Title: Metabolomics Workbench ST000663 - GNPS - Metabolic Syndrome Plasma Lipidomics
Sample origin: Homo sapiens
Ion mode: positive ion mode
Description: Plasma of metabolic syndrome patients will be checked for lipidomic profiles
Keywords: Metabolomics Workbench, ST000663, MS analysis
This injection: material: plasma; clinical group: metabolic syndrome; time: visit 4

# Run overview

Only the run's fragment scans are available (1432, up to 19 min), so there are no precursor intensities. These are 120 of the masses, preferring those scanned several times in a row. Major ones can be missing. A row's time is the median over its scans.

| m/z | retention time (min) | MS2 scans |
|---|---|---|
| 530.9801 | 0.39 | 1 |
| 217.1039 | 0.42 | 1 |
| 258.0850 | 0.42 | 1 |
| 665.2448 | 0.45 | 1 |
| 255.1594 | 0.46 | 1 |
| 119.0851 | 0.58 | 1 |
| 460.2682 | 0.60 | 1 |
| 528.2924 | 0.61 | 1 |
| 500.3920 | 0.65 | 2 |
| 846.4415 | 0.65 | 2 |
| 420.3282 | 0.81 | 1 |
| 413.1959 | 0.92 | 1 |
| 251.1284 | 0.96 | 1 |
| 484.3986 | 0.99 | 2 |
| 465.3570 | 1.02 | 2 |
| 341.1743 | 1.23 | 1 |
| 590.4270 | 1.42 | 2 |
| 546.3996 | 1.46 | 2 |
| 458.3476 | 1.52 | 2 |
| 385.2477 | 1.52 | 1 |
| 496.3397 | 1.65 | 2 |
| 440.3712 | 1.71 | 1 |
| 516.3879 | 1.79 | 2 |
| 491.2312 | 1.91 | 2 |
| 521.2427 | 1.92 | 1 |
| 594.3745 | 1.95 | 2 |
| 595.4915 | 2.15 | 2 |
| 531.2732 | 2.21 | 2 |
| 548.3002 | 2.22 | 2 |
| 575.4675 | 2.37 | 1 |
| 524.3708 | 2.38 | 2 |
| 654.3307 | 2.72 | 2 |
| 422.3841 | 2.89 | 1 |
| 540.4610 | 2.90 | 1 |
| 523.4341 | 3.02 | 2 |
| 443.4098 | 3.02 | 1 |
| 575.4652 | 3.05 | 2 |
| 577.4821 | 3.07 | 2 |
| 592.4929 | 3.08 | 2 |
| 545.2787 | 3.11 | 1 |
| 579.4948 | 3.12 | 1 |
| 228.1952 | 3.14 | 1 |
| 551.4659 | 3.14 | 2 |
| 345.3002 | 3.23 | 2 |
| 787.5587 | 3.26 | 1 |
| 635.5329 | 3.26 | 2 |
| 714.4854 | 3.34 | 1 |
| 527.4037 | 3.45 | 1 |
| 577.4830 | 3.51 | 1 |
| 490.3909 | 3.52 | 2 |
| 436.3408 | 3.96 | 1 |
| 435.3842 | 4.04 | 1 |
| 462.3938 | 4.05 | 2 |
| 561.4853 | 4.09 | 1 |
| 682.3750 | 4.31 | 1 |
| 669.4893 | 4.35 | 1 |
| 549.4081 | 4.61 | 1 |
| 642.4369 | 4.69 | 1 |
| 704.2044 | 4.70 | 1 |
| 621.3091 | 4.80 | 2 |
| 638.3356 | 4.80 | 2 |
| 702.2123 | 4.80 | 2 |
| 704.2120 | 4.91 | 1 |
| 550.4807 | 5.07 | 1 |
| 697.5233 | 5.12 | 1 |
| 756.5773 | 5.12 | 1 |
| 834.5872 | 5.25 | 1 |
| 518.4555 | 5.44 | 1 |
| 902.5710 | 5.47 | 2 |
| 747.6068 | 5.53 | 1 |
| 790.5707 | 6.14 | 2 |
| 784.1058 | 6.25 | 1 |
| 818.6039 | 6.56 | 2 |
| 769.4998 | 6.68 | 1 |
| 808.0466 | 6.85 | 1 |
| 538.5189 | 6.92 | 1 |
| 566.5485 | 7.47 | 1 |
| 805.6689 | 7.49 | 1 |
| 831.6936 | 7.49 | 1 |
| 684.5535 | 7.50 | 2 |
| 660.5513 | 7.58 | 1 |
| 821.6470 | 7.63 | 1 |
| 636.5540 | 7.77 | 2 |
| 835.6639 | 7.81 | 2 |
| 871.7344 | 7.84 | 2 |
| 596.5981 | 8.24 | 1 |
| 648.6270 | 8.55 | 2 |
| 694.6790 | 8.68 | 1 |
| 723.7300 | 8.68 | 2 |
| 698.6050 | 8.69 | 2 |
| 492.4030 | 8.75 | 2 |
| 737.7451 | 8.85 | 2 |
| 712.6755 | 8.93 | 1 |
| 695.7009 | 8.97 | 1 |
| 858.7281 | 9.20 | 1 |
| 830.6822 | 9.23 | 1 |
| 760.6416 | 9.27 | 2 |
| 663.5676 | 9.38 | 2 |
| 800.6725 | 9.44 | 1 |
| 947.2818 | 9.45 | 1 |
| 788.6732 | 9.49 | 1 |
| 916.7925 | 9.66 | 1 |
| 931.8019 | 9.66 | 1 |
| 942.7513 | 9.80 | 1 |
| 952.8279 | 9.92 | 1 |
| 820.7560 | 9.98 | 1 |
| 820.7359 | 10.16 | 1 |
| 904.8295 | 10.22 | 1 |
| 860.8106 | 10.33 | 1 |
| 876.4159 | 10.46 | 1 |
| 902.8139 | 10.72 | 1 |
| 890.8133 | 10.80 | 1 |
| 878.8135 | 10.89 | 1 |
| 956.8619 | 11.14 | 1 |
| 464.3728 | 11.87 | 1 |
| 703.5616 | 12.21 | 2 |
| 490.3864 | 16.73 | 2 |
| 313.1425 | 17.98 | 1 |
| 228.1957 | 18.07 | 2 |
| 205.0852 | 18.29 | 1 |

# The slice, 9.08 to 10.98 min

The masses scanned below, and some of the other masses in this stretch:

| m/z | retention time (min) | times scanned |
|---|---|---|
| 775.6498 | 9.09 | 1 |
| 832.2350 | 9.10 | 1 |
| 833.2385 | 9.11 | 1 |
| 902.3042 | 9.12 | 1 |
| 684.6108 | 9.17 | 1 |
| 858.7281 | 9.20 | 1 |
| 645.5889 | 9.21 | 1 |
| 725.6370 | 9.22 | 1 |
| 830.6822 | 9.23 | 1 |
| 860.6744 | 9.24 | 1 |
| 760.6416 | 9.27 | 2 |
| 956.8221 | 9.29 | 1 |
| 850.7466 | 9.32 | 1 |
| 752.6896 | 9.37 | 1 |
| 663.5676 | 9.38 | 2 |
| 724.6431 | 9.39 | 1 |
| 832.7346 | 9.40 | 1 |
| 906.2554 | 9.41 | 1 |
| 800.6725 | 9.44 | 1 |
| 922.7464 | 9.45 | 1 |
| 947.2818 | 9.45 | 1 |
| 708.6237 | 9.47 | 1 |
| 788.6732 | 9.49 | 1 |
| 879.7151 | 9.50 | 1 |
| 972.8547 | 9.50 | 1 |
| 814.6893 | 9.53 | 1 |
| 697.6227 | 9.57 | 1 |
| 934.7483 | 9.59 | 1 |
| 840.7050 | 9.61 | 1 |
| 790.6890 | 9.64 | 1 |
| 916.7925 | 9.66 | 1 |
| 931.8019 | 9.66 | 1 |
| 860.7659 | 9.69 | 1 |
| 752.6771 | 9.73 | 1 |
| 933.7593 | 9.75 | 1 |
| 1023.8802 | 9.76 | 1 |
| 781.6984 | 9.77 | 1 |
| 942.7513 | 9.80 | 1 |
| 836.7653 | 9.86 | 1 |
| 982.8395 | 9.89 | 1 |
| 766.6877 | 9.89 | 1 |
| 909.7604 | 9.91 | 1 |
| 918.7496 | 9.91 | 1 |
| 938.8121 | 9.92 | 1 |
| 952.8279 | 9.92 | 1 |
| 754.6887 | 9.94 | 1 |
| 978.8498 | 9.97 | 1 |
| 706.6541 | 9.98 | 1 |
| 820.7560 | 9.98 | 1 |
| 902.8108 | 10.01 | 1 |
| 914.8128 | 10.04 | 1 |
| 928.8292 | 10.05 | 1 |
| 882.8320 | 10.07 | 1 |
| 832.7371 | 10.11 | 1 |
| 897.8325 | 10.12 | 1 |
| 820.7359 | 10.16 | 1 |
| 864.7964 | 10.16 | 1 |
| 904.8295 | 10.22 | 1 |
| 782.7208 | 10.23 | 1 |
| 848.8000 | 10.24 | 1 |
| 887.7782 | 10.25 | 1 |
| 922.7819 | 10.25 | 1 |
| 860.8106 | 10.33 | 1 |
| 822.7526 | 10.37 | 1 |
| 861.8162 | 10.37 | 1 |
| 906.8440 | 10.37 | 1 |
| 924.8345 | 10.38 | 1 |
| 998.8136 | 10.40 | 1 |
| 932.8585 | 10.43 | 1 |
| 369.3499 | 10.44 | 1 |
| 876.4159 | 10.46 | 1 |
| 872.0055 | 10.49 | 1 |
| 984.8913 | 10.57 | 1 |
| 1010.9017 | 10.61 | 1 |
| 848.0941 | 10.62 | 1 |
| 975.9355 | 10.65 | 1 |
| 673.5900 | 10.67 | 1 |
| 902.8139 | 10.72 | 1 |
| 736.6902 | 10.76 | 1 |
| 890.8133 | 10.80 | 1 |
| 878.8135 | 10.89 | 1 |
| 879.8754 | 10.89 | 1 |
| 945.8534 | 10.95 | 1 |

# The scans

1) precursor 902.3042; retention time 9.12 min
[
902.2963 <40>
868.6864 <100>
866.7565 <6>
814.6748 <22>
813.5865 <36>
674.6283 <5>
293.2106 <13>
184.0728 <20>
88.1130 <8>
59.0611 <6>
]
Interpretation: By mass alone: 88.1130 C5H14N+, 59.0611 C2H7N2+.

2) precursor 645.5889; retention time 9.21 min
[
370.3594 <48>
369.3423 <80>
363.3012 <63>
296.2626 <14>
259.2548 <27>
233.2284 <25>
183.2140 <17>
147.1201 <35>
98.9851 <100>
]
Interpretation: Tentative composition C39H82O4P+. This scan alone may not settle the call.

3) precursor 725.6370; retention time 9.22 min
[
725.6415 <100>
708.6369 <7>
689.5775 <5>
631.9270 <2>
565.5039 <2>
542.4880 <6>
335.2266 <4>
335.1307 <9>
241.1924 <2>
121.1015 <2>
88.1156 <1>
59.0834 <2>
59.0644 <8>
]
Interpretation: Tentative composition C43H85N2O6+. This ion alone may not settle the call.

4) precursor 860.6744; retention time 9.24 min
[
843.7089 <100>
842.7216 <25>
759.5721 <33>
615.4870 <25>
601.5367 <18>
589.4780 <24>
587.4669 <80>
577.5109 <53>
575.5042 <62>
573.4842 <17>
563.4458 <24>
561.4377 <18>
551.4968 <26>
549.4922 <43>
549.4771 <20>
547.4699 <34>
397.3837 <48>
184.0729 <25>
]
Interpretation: Tentative composition C55H90NO6+.
Peak assignments: 397.3837 C29H49+ | 547.4699 C35H63O4+ | 549.4771 C34H63NO4+• | 549.4922 C38H63NO+• | 561.4377 C34H59NO5+• | 563.4458 C38H59O3+ | 573.4842 C37H65O4+ | 575.5042 C37H67O4+ | 587.4669 C37H63O5+ | 615.4870 C38H65NO5+•

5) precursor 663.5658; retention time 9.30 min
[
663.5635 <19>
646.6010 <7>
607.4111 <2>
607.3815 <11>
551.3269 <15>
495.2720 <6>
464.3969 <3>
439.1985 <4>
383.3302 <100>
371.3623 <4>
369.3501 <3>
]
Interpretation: C45H75O3+; most likely C45H74O3 as [M+H]+. No structure assigned. This scan alone may not settle the call.
Peak assignments: 383.3302 C27H43O+ | 663.5635 C45H75O3+ (precursor)
Possible structures for C45H74O3 [M+H]+ (probability): CCCCCc1oc(CCCCCCC(=O)OC2CCC3(C)C(=CCC4C3CCC3(C)C(C(C)CCCC(C)C)CCC43)C2)c(C)c1C: 0.10 | none of these: 0.90

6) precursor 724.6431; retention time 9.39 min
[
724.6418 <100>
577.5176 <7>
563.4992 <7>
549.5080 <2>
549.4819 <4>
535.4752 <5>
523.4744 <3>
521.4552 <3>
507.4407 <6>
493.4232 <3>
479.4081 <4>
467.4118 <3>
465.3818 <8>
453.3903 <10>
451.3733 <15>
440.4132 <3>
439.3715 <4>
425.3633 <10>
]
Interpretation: Composition C44H86NO6+; not identified further. Class: Glycerolipids.
Peak assignments: 425.3633 C26H49O4+ | 465.3818 C28H51NO4+• | 467.4118 C29H55O4+ | 479.4081 C30H55O4+ | 493.4232 C31H57O4+ | 507.4407 C32H59O4+ | 521.4552 C33H61O4+ | 523.4744 C33H63O4+ | 535.4752 C34H63O4+ | 563.4992 C36H67O4+ | 577.5176 C37H69O4+ | 724.6418 C44H86NO6+ (precursor)

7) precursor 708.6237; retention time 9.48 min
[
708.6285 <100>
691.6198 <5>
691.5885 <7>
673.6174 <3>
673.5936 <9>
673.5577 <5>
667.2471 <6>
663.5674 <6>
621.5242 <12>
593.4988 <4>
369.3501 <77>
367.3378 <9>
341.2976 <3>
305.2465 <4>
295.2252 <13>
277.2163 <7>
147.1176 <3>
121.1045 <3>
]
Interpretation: Tentatively CCCCCc1oc(CCCCCCCCC(=O)OC2CCC3(C)C(=CCC4C3CCC3(C)C(C(C)CCCC(C)C)CCC43)C2)c(C)c1C or a related isomer (C47H78O3, [M+NH4]+). Class: Steroids and steroid derivatives.
Peak assignments: 147.1176 C11H15+ | 277.2163 C18H29O2+ | 295.2252 C18H31O3+ | 305.2465 C20H33O2+ | 367.3378 C27H43+ | 369.3501 C27H45+ | 621.5242 C42H69O3+ | 663.5674 C45H75O3+ | 673.5936 C47H77O2+ | 708.6285 C47H82NO3+ (precursor)
Possible structures for C47H78O3 [M+NH4]+ (probability): CCCCCc1oc(CCCCCCCCC(=O)OC2CCC3(C)C(=CCC4C3CCC3(C)C(C(C)CCCC(C)C)CCC43)C2)c(C)c1C: 0.06 | CCCCCCc1cc(C)c(CCCCCCCCC(=O)OC2CCC3(C)C(=CCC4C3CCC3(C)C(C(C)CCCC(C)C)CCC43)C2)o1: 0.06 | CCCc1oc(CCCCCCCCCCC(=O)OC2CCC3(C)C(=CCC4C3CCC3(C)C(C(C)CCCC(C)C)CCC43)C2)c(C)c1C: 0.04 | none of these: 0.84

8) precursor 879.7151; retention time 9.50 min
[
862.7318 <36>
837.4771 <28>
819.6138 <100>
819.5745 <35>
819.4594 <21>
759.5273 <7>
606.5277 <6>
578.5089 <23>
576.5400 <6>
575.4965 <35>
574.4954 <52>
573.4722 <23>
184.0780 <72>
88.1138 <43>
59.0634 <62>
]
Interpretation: Tentative composition C55H95N2O6+. This ion alone may not settle the call.

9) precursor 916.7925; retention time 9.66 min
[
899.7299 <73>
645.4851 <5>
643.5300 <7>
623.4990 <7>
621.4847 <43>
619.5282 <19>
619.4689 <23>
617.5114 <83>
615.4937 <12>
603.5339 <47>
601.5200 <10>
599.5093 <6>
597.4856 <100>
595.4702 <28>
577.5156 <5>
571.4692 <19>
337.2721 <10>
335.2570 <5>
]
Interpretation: Composition C57H106NO7+; not identified further.

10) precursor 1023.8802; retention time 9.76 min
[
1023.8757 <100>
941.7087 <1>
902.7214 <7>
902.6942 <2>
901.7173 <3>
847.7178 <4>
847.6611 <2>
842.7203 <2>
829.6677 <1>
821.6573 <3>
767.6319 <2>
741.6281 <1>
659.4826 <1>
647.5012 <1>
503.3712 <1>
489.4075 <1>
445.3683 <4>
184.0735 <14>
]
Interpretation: Tentative composition C61H120N2O7P+.
Peak assignments: 184.0735 C5H15NO4P+ | 647.5012 C36H72O7P+ | 741.6281 C43H86N2O5P+ | 767.6319 C46H88O6P+ | 1023.8757 C61H120N2O7P+ (precursor)

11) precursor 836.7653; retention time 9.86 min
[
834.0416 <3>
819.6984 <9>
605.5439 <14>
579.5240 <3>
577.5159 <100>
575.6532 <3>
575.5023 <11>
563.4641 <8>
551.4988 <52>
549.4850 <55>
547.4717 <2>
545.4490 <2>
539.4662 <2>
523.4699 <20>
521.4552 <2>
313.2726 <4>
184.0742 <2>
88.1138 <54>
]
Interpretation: Tentative composition C52H102NO6+. Class: Glycerolipids. This scan alone may not settle the call.
Peak assignments: 523.4699 C33H63O4+ | 549.4850 C35H65O4+ | 577.5159 C37H69O4+

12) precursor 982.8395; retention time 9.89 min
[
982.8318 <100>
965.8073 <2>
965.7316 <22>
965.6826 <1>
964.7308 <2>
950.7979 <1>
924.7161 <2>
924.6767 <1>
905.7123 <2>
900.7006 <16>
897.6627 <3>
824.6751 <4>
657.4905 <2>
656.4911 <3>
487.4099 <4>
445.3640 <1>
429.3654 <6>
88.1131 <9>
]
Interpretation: By mass alone: 88.1131 C5H14N+.

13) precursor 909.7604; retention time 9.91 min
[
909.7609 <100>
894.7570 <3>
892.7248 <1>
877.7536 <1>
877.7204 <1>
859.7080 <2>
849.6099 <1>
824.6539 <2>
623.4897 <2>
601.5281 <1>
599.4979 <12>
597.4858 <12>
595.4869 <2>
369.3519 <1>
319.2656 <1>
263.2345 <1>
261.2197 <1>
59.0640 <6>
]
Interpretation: Tentative composition C57H101N2O6+. This ion alone may not settle the call.
Peak assignments: 261.2197 C18H29O+ | 263.2345 C13H31N2O3+ | 369.3519 C27H45+ | 595.4869 C38H63N2O3+ | 599.4979 C34H67N2O6+ | 601.5281 C38H69N2O3+ | 623.4897 C40H65NO4+• | 859.7080 C56H93NO5+• | 909.7609 C57H101N2O6+ (precursor)

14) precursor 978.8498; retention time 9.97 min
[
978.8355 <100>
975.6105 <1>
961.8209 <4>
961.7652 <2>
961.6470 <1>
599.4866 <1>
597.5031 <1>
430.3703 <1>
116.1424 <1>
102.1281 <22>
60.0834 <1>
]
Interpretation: Tentative composition C63H112NO6+. This scan alone may not settle the call.
Peak assignments: 102.1281 C6H16N+ | 116.1424 C7H18N+ | 430.3703 C28H48NO2+ | 961.8209 C63H109O6+

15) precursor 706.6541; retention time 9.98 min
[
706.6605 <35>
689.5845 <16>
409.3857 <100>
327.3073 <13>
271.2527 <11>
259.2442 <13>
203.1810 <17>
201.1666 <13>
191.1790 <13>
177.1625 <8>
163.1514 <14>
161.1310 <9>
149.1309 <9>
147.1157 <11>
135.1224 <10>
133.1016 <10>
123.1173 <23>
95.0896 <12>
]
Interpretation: By mass alone: 133.1016 C10H13+, 123.1173 C9H15+.

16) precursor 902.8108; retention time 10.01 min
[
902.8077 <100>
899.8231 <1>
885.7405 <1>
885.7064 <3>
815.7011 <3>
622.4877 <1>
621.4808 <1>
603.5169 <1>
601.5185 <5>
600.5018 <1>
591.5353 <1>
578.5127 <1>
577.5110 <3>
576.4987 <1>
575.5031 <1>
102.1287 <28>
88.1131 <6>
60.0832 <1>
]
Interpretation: By mass alone: 102.1287 C6H16N+, 88.1131 C5H14N+.

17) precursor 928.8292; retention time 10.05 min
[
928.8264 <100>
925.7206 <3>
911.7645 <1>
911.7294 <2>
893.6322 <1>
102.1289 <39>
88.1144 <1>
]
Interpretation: Tentative composition C59H110NO6+. This scan alone may not settle the call.

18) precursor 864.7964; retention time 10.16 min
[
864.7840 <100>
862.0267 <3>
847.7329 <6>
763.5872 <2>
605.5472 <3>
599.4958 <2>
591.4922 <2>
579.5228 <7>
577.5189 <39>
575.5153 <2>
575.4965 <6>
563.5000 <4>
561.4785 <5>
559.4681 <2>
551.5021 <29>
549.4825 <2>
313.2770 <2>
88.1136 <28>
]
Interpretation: Composition C54H106NO6+; not identified further. Class: Glycerolipids. This scan alone may not settle the call.
Peak assignments: 551.5021 C35H67O4+ | 563.5000 C36H67O4+ | 577.5189 C37H69O4+ | 605.5472 C39H73O4+

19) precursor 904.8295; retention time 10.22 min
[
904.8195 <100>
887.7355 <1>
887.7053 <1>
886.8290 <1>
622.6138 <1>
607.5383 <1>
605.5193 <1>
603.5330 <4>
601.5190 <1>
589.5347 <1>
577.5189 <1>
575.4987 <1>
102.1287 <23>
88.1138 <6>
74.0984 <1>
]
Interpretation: Tentative composition C57H110NO6+. This scan alone may not settle the call.
Peak assignments: 577.5189 C37H69O4+ | 603.5330 C39H71O4+

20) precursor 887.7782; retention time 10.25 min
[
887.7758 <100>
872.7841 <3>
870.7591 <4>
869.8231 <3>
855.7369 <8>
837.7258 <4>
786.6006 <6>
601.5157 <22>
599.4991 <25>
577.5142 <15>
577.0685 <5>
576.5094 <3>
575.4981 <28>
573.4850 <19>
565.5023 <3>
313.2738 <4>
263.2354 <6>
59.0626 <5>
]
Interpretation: Tentative composition C55H103N2O6+. This ion alone may not settle the call.
Peak assignments: 263.2354 C18H31O+ | 313.2738 C19H37O3+ | 575.4981 C32H67N2O6+ | 577.5142 C32H69N2O6+ | 837.7258 C54H95NO5+• | 855.7369 C54H97NO6+• | 870.7591 C55H100NO6+ | 887.7758 C55H103N2O6+ (precursor)

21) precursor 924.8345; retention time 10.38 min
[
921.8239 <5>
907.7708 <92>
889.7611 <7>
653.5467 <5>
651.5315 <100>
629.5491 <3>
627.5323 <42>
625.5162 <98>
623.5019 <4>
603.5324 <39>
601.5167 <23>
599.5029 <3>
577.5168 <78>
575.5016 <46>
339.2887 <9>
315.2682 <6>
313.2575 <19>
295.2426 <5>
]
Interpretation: Tentative composition C60H110NO5+. This ion alone may not settle the call.
Peak assignments: 295.2426 C22H31+ | 315.2682 C22H35O+ | 339.2887 C21H39O3+ | 575.5016 C37H67O4+ | 577.5168 C37H69O4+ | 601.5167 C39H69O4+ | 603.5324 C39H71O4+ | 625.5162 C41H69O4+ | 627.5323 C41H71O4+ | 653.5467 C43H73O4+

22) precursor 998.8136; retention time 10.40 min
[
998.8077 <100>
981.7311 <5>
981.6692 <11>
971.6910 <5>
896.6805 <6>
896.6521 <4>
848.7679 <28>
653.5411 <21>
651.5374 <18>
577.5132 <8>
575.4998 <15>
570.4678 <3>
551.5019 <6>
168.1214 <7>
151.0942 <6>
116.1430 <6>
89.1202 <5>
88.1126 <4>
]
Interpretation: By mass alone: 116.1430 C7H18N+, 88.1126 C5H14N+.

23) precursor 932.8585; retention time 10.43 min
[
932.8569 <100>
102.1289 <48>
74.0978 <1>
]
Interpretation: Composition C59H114NO6+; not identified further. Class: Glycerolipids. This scan alone may not settle the call.

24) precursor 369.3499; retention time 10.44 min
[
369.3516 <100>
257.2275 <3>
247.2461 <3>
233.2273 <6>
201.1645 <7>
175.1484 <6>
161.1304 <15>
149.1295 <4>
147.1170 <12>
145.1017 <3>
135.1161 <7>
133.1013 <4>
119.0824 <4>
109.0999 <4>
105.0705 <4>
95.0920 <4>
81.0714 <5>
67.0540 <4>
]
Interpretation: Composition C27H45+; not identified further.

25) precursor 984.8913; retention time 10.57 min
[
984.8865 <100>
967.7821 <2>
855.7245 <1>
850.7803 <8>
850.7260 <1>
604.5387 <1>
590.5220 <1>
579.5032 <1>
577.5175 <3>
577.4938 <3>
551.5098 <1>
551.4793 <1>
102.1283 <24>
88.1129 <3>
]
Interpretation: By mass alone: 102.1283 C6H16N+, 88.1129 C5H14N+.

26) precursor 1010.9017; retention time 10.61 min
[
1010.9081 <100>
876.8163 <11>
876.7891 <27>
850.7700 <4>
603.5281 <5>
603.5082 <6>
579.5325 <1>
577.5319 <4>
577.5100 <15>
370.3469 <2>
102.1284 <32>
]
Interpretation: Tentative composition C65H120NO6+. This scan alone may not settle the call.
Peak assignments: 370.3469 C26H44N+ | 577.5100 C36H67NO4+• | 577.5319 C41H69O+ | 579.5325 C37H71O4+ | 850.7700 C56H100NO4+ | 876.7891 C59H104O4+• | 876.8163 C59H106NO3+ | 1010.9081 C65H120NO6+ (precursor)

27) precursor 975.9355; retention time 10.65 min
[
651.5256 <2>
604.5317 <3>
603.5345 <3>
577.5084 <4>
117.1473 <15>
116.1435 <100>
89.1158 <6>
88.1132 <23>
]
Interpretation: By mass alone: 116.1435 C7H18N+, 88.1132 C5H14N+.

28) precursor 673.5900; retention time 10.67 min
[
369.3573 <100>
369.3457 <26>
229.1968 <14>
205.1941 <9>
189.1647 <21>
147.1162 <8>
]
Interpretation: Tentative composition C45H78NaO2+. This scan alone may not settle the call.

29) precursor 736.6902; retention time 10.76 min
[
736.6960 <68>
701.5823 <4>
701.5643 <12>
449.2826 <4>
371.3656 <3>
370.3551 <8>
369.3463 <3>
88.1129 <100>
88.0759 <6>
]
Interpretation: Tentative composition C50H90NO2+. This scan alone may not settle the call.

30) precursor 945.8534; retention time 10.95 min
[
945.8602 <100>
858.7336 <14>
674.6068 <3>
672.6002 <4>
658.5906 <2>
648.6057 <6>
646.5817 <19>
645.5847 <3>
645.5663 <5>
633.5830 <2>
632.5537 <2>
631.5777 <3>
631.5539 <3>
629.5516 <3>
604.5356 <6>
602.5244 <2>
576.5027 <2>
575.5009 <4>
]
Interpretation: Tentative composition C59H113N2O6+. This ion alone may not settle the call.
Peak assignments: 576.5027 C36H66NO4+ | 629.5516 C41H73O4+ | 631.5539 C40H73NO4+• | 631.5777 C40H75N2O3+ | 633.5830 C41H77O4+ | 645.5663 C41H75NO4+• | 645.5847 C42H77O4+ | 658.5906 C43H78O4+• | 674.6068 C43H80NO4+ | 945.8602 C59H113N2O6+ (precursor)

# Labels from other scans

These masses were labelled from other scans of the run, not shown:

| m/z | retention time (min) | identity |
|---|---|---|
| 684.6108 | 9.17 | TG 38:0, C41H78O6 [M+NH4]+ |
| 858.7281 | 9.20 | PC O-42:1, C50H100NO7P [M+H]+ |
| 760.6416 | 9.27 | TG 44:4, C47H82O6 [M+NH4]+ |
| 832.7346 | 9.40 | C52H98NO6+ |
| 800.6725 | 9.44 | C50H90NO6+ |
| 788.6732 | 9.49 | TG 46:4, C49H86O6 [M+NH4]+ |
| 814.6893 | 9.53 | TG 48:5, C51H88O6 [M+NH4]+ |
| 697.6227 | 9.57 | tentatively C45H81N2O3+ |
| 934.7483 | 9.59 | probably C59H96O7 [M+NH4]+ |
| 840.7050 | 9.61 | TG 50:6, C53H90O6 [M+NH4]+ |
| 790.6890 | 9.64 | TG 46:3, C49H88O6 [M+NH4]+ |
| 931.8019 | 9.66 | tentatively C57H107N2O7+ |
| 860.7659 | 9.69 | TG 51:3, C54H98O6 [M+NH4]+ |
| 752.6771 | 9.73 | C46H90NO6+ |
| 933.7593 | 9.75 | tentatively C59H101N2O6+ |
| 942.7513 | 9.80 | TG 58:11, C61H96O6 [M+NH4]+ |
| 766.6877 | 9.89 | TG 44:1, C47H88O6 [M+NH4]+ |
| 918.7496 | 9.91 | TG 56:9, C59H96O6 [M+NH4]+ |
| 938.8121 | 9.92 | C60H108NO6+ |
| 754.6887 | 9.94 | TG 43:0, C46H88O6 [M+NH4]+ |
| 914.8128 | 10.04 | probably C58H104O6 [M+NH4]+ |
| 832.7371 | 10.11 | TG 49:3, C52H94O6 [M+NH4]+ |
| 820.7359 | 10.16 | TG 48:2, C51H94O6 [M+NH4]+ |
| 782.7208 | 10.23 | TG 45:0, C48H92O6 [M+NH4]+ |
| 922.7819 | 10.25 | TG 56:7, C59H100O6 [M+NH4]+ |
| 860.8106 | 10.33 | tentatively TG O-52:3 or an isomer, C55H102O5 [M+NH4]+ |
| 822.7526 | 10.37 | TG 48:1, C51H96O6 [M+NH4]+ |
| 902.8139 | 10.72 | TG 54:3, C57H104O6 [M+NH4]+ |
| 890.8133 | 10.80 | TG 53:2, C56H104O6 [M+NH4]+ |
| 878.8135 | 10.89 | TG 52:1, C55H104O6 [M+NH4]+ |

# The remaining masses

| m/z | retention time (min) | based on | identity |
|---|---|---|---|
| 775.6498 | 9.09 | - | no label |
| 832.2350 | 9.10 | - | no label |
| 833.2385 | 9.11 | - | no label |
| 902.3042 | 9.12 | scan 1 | no label |
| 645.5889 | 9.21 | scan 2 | tentatively C39H82O4P+ |
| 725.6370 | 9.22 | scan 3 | tentatively C43H85N2O6+ |
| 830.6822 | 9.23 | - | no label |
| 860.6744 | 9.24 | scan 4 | tentatively C55H90NO6+ |
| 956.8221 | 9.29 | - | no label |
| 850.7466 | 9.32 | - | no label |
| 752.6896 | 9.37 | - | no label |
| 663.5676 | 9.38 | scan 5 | probably C45H74O3 [M+H]+ |
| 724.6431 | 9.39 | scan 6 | C44H86NO6+ |
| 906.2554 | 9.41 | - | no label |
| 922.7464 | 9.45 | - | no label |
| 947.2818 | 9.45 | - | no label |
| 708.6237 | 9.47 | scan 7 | tentatively CCCCCc1oc(CCCCCCCCC(=O)OC2CCC3(C)C(=CCC4C3CCC3(C)C(C(C)CCCC(C)C)CCC43)C2)c(C)c1C or an isomer, C47H78O3 [M+NH4]+ |
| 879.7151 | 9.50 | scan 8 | tentatively C55H95N2O6+ |
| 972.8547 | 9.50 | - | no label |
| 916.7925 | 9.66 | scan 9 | probably C57H106NO7+ |
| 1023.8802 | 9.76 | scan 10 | tentatively C61H120N2O7P+ |
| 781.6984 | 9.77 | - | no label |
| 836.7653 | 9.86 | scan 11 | tentatively C52H102NO6+ |
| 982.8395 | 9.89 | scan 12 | no label |
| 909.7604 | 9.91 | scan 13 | tentatively C57H101N2O6+ |
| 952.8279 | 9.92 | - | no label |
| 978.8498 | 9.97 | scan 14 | tentatively C63H112NO6+ |
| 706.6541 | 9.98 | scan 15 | no label |
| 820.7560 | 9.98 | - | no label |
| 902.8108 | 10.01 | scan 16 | no label |
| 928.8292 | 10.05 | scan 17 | tentatively C59H110NO6+ |
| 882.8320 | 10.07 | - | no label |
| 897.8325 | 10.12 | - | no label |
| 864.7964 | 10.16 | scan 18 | probably C54H106NO6+ |
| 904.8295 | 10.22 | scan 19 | tentatively C57H110NO6+ |
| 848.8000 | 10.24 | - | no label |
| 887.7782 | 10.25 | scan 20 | tentatively C55H103N2O6+ |
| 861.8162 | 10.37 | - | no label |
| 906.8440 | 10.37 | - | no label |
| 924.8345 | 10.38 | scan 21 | tentatively C60H110NO5+ |
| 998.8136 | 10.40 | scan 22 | no label |
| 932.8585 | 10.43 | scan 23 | probably C59H114NO6+ |
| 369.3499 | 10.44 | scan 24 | probably C27H45+ |
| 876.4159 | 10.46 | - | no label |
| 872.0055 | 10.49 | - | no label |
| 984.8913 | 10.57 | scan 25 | no label |
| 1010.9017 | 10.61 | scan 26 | tentatively C65H120NO6+ |
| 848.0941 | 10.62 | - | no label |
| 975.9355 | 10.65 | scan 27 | no label |
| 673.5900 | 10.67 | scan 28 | tentatively C45H78NaO2+ |
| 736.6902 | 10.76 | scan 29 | tentatively C50H90NO2+ |
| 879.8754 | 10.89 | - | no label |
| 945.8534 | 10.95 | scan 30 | tentatively C59H113N2O6+ |